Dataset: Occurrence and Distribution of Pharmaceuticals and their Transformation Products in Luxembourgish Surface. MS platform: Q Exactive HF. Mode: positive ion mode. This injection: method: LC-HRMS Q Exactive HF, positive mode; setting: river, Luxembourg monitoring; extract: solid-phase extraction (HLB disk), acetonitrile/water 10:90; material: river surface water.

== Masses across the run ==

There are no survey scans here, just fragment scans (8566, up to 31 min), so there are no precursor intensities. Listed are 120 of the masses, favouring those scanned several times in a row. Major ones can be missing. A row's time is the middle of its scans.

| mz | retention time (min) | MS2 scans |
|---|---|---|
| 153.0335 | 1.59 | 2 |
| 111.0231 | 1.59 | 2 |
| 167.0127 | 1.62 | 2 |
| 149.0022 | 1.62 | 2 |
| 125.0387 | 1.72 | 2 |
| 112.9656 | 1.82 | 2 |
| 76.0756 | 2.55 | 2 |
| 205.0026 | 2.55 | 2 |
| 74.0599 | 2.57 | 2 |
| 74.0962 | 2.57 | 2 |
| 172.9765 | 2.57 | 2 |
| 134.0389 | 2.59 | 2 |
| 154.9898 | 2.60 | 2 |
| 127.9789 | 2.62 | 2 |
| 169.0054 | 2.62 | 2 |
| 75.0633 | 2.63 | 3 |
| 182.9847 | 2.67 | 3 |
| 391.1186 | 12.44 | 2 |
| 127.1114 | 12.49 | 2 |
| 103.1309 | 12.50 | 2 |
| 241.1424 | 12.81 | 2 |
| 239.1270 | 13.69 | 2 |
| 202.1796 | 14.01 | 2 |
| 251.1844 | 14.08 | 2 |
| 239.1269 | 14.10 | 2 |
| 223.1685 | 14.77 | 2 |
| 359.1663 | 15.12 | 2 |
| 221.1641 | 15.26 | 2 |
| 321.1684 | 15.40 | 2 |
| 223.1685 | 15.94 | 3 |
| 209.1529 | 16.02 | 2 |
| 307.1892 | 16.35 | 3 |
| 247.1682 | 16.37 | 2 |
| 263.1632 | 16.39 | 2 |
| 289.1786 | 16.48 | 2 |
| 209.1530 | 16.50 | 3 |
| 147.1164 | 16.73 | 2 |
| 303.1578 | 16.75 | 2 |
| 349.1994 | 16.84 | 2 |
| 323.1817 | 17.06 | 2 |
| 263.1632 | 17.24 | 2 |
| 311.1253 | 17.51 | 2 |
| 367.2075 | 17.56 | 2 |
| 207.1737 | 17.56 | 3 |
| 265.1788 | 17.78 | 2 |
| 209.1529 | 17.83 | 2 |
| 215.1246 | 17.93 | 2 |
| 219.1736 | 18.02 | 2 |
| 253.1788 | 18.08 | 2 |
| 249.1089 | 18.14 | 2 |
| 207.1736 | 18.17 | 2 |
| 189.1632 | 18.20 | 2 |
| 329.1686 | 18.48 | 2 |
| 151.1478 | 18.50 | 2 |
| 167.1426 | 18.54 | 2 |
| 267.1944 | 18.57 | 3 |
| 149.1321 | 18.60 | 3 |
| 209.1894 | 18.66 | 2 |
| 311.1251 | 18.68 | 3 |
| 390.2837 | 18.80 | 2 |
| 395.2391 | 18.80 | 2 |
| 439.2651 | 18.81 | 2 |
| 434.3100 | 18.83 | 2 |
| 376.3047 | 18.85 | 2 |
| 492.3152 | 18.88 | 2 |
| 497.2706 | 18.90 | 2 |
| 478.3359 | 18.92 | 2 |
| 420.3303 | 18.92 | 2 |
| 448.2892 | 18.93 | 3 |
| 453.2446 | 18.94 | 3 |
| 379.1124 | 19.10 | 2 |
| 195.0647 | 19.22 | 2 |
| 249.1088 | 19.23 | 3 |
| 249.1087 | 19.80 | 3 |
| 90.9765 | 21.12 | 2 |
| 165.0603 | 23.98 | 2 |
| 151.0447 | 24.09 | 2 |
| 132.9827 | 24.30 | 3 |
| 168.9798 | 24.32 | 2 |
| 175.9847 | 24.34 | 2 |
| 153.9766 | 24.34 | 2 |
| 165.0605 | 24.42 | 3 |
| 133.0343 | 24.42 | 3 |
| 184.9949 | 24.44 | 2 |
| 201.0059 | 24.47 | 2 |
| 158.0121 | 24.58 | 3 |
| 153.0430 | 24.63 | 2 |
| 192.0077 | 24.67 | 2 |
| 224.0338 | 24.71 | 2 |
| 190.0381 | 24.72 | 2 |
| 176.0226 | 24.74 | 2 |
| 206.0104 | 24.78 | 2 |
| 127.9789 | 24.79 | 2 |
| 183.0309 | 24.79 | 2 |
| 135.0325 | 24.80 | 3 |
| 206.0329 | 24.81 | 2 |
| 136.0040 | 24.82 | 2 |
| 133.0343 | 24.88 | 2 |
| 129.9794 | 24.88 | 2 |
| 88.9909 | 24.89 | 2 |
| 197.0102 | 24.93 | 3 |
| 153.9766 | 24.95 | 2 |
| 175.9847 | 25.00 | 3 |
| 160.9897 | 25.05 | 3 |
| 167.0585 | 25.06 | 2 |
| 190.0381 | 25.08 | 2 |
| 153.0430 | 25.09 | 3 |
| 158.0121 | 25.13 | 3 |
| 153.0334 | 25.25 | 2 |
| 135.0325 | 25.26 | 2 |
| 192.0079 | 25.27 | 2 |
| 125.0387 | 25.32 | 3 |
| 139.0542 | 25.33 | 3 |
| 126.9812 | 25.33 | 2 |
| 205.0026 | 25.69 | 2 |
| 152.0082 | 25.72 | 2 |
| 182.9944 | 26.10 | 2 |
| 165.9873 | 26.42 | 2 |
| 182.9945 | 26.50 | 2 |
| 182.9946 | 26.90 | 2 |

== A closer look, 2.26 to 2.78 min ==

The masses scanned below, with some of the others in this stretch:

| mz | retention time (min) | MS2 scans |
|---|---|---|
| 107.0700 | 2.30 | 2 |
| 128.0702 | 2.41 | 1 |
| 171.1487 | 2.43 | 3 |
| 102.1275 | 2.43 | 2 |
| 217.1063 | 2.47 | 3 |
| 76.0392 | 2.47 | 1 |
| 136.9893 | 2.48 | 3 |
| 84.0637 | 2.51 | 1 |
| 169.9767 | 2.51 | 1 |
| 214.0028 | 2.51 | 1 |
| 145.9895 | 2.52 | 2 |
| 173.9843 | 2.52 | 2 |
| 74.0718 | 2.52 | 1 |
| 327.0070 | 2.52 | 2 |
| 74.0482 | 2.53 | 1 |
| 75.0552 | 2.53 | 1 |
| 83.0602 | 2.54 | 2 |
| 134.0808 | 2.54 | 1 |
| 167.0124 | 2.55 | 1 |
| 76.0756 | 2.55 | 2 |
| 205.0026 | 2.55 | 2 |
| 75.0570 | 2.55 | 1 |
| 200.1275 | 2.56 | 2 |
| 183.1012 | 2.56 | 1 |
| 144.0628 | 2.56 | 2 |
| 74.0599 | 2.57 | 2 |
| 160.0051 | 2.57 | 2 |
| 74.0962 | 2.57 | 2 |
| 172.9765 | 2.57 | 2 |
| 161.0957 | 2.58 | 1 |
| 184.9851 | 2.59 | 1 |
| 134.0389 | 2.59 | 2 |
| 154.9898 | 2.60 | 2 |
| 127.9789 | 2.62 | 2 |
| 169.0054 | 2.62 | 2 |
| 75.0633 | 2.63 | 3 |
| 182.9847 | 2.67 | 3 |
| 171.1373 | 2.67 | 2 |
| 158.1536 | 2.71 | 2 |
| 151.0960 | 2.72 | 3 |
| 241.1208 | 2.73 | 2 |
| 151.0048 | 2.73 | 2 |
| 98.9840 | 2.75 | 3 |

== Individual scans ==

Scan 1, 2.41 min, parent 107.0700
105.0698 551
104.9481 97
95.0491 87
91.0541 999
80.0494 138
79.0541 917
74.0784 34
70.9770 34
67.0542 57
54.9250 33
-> Composition C4H11O3+; not identified further. This scan alone may not settle the call.

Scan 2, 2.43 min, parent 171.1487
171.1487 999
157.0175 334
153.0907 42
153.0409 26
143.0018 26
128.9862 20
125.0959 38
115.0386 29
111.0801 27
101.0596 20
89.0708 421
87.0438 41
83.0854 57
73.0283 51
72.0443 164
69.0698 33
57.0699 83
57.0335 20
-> Tentatively 3-Cyclohexyl-1,1-dimethylurea, CN(C)C(=O)NC1CCCCC1 or a related isomer (C9H18N2O, [M+H]+). Estimated probability 0.57.
Peak assignments: m/z 57.0335 C3H5O+ (C6H14N2 lost); m/z 57.0699 C4H9+ (C5H10N2O lost); m/z 69.0698 C5H9+ (C4H10N2O lost); m/z 72.0443 C3H6NO+ (C6H13N lost); m/z 83.0854 C6H11+ (C3H8N2O lost); m/z 89.0708 C3H9N2O+ (C6H10 lost); m/z 111.0801 C7H11O+ (C2H8N2 lost); m/z 125.0959 C8H13O+ (CH6N2 lost); m/z 171.1487 C9H19N2O+ precursor
Candidates for C9H18N2O [M+H]+, with the chance of each: 29% 3-Cyclohexyl-1,1-dimethylurea, CN(C)C(=O)NC1CCCCC1; 71% not listed

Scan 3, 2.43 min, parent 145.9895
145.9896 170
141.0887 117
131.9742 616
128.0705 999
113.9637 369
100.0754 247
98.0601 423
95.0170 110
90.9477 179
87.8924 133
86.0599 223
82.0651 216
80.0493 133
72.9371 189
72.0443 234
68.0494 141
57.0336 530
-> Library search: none. Formula: undetermined. Neutral losses: CH4O to 113.9637.

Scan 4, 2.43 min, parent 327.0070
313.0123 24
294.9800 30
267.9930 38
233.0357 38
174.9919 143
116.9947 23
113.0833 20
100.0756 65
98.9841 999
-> Composition C9H19Cl3O4P+; not identified further. Estimated probability 0.95. Class: Organic phosphoric acids and derivatives. This scan alone may not settle the call.
Candidates for C9H18Cl3O4P [M+H]+, with the chance of each: 22% Tris(1-chloro-2-propyl)phosphate, CC(CCl)OP(=O)(OC(C)CCl)OC(C)CCl; 4% bis(1-chloropropan-2-yl) 2-chloropropyl phosphate, CC(Cl)COP(=O)(OC(C)CCl)OC(C)CCl; 3% Tris(2-chloropropyl) phosphate, CC(Cl)COP(=O)(OCC(C)Cl)OCC(C)Cl; 71% not listed

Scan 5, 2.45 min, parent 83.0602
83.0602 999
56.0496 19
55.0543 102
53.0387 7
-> Ion C4H7N2+, likely [M+H]+ of C4H6N2; structure open.

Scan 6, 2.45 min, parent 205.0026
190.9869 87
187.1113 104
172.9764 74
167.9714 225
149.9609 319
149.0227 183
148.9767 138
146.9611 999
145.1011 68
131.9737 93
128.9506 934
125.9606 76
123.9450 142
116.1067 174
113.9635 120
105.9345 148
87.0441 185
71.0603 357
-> Likely iron adduct ion: FeC5H11NO4+. Estimated probability 0.91.

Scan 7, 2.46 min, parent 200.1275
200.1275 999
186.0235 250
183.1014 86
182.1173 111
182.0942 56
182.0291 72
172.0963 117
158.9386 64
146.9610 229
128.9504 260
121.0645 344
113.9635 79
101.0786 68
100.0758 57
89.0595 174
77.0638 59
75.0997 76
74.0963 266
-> Tentative composition C10H18NO3+. Estimated probability 0.76.
Peak assignments: m/z 89.0595 C4H9O2+ (C6H9NO lost); m/z 121.0645 C8H9O+; m/z 172.0963 C8H14NO3+ (C2H4 lost); m/z 182.0942 C10H14O3+•; m/z 182.1173 C10H16NO2+ (H2O lost); m/z 183.1014 C10H15O3+ (NH3 lost); m/z 200.1275 C10H18NO3+ precursor

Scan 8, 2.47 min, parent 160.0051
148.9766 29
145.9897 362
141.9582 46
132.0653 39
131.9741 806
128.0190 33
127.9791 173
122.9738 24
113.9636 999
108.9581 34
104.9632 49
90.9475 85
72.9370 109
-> Reads as inorganic or metal-containing ion. Estimated probability 0.80.

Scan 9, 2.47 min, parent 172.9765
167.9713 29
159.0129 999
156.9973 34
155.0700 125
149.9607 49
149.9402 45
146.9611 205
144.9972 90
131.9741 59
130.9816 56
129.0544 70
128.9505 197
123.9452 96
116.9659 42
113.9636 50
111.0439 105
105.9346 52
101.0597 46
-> Reads as inorganic or metal-containing ion. Estimated probability 0.80.

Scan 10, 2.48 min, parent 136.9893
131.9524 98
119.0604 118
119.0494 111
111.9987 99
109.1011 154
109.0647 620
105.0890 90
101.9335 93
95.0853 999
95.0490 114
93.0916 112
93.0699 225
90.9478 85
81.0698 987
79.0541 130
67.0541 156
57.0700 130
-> Likely iron adduct ion: FeC2H9O3+. This scan alone may not settle the call. Estimated probability 0.95.

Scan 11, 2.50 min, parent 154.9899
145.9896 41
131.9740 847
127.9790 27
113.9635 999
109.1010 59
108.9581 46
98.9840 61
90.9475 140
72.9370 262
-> Reads as inorganic or metal-containing ion. Estimated probability 0.80.

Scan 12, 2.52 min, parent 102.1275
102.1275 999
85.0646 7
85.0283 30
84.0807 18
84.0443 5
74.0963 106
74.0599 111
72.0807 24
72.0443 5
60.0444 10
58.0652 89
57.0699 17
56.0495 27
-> Composition C6H16N+; not identified further. Estimated probability 1.00. Class: Organonitrogen compounds.
Peak assignments: m/z 57.0699 C4H9+ (C2H7N lost); m/z 58.0652 C3H8N+ (C3H8 lost); m/z 72.0807 C4H10N+ (C2H6 lost); m/z 74.0963 C4H12N+ (C2H4 lost); m/z 102.1275 C6H16N+ precursor

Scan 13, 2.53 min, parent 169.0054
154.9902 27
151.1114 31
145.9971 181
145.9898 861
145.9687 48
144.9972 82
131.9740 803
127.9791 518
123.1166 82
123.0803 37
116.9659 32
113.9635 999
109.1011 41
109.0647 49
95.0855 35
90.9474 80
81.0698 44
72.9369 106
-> Likely iron adduct ion: FeC5H9N2O+. Estimated probability 0.96.

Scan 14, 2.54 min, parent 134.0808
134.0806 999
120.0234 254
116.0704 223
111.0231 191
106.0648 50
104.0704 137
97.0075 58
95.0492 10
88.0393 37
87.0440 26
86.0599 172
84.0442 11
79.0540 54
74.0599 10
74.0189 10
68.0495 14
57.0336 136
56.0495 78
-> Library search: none. Formula: undetermined. Neutral losses: H2O to 116.0704, CH2O to 104.0704, C2H6O to 88.0393. Low-mass fragments fit 116.0704 C5H10NO2+, 104.0704 C4H10NO2+, 88.0393 C3H6NO2+, 87.0440 C4H7O2+, 86.0599 C4H8NO+, 68.0495 C4H6N+, 57.0336 C3H5O+, 56.0495 C3H6N+.

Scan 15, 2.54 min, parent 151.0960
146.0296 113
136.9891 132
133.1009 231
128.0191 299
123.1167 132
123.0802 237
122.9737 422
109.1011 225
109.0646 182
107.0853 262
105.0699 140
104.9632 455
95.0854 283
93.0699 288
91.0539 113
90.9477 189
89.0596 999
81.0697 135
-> Ion C6H15O4+, likely [M+H]+ of C6H14O4; structure open. Some main peaks are unassigned, so the spectrum may be mixed.

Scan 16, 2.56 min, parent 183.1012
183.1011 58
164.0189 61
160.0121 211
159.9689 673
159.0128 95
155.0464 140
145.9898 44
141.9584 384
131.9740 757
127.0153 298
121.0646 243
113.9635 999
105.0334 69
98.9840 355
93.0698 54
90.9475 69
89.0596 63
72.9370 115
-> Composition C10H15O3+; not identified further. This scan alone may not settle the call. Some main peaks are unassigned, so the spectrum may be mixed.

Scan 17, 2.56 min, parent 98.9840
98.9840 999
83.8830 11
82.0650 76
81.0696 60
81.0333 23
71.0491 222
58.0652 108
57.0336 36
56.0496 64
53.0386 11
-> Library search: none. Formula: undetermined.

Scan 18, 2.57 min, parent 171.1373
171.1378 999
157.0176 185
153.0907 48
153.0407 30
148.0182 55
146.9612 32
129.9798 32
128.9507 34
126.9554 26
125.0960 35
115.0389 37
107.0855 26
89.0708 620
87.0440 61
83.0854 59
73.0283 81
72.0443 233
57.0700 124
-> Ion C10H19O2+, likely [M+H]+ of C10H18O2; structure open.

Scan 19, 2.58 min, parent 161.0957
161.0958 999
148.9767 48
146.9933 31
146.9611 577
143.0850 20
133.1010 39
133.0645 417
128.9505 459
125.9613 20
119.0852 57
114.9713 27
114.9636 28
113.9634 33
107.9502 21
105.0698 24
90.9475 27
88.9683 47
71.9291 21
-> Tentative composition C11H13O+.

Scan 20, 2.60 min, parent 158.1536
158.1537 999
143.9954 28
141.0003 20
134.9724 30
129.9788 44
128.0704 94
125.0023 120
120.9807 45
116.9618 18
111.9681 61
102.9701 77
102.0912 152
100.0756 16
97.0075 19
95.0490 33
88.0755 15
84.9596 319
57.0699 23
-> Composition C9H20NO+; not identified further. This scan alone may not settle the call.

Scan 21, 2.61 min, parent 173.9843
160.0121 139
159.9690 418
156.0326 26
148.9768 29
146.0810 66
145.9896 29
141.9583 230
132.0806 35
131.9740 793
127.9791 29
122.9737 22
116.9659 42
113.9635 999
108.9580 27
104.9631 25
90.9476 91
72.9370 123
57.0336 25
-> Reads as inorganic or metal-containing ion. Estimated probability 0.80.

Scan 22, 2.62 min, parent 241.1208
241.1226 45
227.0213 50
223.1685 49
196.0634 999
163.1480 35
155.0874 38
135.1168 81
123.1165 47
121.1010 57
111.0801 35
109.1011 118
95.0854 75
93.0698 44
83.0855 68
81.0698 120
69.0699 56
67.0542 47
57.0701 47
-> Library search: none. Candidate ion formulas, none certain: C11H18ClN4+ 0.33. Neutral losses: C2H7N to 196.0634. Low-mass fragments fit 135.1168 C10H15+, 121.1010 C9H13+, 109.1011 C8H13+, 95.0854 C7H11+, 83.0855 C6H11+, 81.0698 C6H9+, 69.0699 C5H9+.

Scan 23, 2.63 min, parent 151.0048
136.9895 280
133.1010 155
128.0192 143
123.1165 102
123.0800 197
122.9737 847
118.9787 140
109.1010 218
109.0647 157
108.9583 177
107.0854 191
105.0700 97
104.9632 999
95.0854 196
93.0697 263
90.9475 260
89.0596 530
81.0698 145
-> Reads as inorganic or metal-containing ion. Estimated probability 0.80.

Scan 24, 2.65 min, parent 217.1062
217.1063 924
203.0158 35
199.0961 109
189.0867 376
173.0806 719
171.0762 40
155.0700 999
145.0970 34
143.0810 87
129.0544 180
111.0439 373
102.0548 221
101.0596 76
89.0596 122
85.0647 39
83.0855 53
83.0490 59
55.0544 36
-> Tentatively Lactone G (AA-DEG), O=C1CCCCC(=O)OCCOCCO1 or a related isomer (C10H16O5, [M+H]+). Estimated probability 0.60.
Peak assignments: m/z 83.0490 C5H7O+ (C5H10O4 lost); m/z 83.0855 C6H11+ (C4H6O5 lost); m/z 89.0596 C4H9O2+ (C6H8O3 lost); m/z 101.0596 C5H9O2+ (C5H8O3 lost); m/z 111.0439 C6H7O2+ (C4H10O3 lost); m/z 129.0544 C6H9O3+ (C4H8O2 lost); m/z 155.0700 C8H11O3+ (C2H6O2 lost); m/z 173.0806 C8H13O4+ (C2H4O lost); m/z 199.0961 C10H15O4+ (H2O lost); m/z 217.1063 C10H17O5+ precursor
Candidates for C10H16O5 [M+H]+, with the chance of each: 46% Lactone G (AA-DEG), O=C1CCCCC(=O)OCCOCCO1; 54% not listed

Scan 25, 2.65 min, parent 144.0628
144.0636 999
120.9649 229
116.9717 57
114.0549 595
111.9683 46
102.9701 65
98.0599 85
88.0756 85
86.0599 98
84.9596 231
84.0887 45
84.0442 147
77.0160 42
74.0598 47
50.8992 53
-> Tentative composition C4H11NNaO3+. This ion alone may not settle the call.

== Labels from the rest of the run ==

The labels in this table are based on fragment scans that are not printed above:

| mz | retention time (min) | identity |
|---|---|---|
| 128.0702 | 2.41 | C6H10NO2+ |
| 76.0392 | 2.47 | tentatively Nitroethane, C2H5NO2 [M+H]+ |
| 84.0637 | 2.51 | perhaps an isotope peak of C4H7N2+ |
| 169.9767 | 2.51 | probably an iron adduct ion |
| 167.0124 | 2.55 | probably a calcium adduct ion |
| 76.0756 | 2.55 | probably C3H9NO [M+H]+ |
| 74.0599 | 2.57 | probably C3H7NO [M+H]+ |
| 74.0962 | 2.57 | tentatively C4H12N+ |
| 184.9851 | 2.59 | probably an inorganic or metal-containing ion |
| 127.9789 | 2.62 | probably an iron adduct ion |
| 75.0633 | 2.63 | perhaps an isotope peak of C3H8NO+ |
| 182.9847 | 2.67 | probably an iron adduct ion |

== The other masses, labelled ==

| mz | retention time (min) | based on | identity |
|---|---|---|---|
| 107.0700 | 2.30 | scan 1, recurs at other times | probably C4H11O3+ (perhaps background, or a peak's tail) |
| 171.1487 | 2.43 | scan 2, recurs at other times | tentatively 3-Cyclohexyl-1,1-dimethylurea or an isomer, C9H18N2O [M+H]+ (perhaps background, or a peak's tail) |
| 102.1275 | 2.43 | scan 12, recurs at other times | C6H16N+ (perhaps background, or a peak's tail) |
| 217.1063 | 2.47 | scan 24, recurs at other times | tentatively Lactone G (AA-DEG) or an isomer, C10H16O5 [M+H]+, usually a lab contaminant (perhaps background, or a peak's tail) |
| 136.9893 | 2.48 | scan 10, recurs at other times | probably an iron adduct ion (perhaps background, or a peak's tail) |
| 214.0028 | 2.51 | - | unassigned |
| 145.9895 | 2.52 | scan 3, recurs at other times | unassigned (perhaps background, or a peak's tail) |
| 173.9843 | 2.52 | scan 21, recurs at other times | probably an inorganic or metal-containing ion (perhaps background, or a peak's tail) |
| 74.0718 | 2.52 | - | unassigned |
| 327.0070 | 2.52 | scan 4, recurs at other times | probably C9H19Cl3O4P+ (perhaps background, or a peak's tail) |
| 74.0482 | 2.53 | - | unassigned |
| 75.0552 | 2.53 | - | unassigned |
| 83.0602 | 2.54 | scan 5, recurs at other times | probably C4H6N2 [M+H]+ (perhaps background, or a peak's tail) |
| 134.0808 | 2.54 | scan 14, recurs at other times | unassigned (perhaps background, or a peak's tail) |
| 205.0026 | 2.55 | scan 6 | probably an iron adduct ion |
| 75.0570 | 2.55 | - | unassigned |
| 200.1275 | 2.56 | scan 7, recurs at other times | tentatively C10H18NO3+ (perhaps background, or a peak's tail) |
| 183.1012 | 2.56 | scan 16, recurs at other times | probably C10H15O3+ (the spectrum may be mixed) (perhaps background, or a peak's tail) |
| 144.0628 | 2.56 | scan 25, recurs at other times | tentatively C4H11NNaO3+ (perhaps background, or a peak's tail) |
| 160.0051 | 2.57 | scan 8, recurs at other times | probably an inorganic or metal-containing ion (perhaps background, or a peak's tail) |
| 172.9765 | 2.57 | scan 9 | probably an inorganic or metal-containing ion |
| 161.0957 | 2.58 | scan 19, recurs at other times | tentatively C11H13O+ (perhaps background, or a peak's tail) |
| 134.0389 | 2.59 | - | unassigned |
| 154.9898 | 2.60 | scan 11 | probably an inorganic or metal-containing ion |
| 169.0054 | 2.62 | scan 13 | probably an iron adduct ion |
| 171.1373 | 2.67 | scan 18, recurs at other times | probably C10H18O2 [M+H]+ (perhaps background, or a peak's tail) |
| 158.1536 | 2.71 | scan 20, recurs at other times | probably C9H20NO+ (perhaps background, or a peak's tail) |
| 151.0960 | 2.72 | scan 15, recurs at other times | probably C6H14O4 [M+H]+ (the spectrum may be mixed) (perhaps background, or a peak's tail) |
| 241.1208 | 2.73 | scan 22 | unassigned |
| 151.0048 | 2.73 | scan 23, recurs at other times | probably an inorganic or metal-containing ion (perhaps background, or a peak's tail) |
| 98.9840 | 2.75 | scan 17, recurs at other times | unassigned (perhaps background, or a peak's tail) |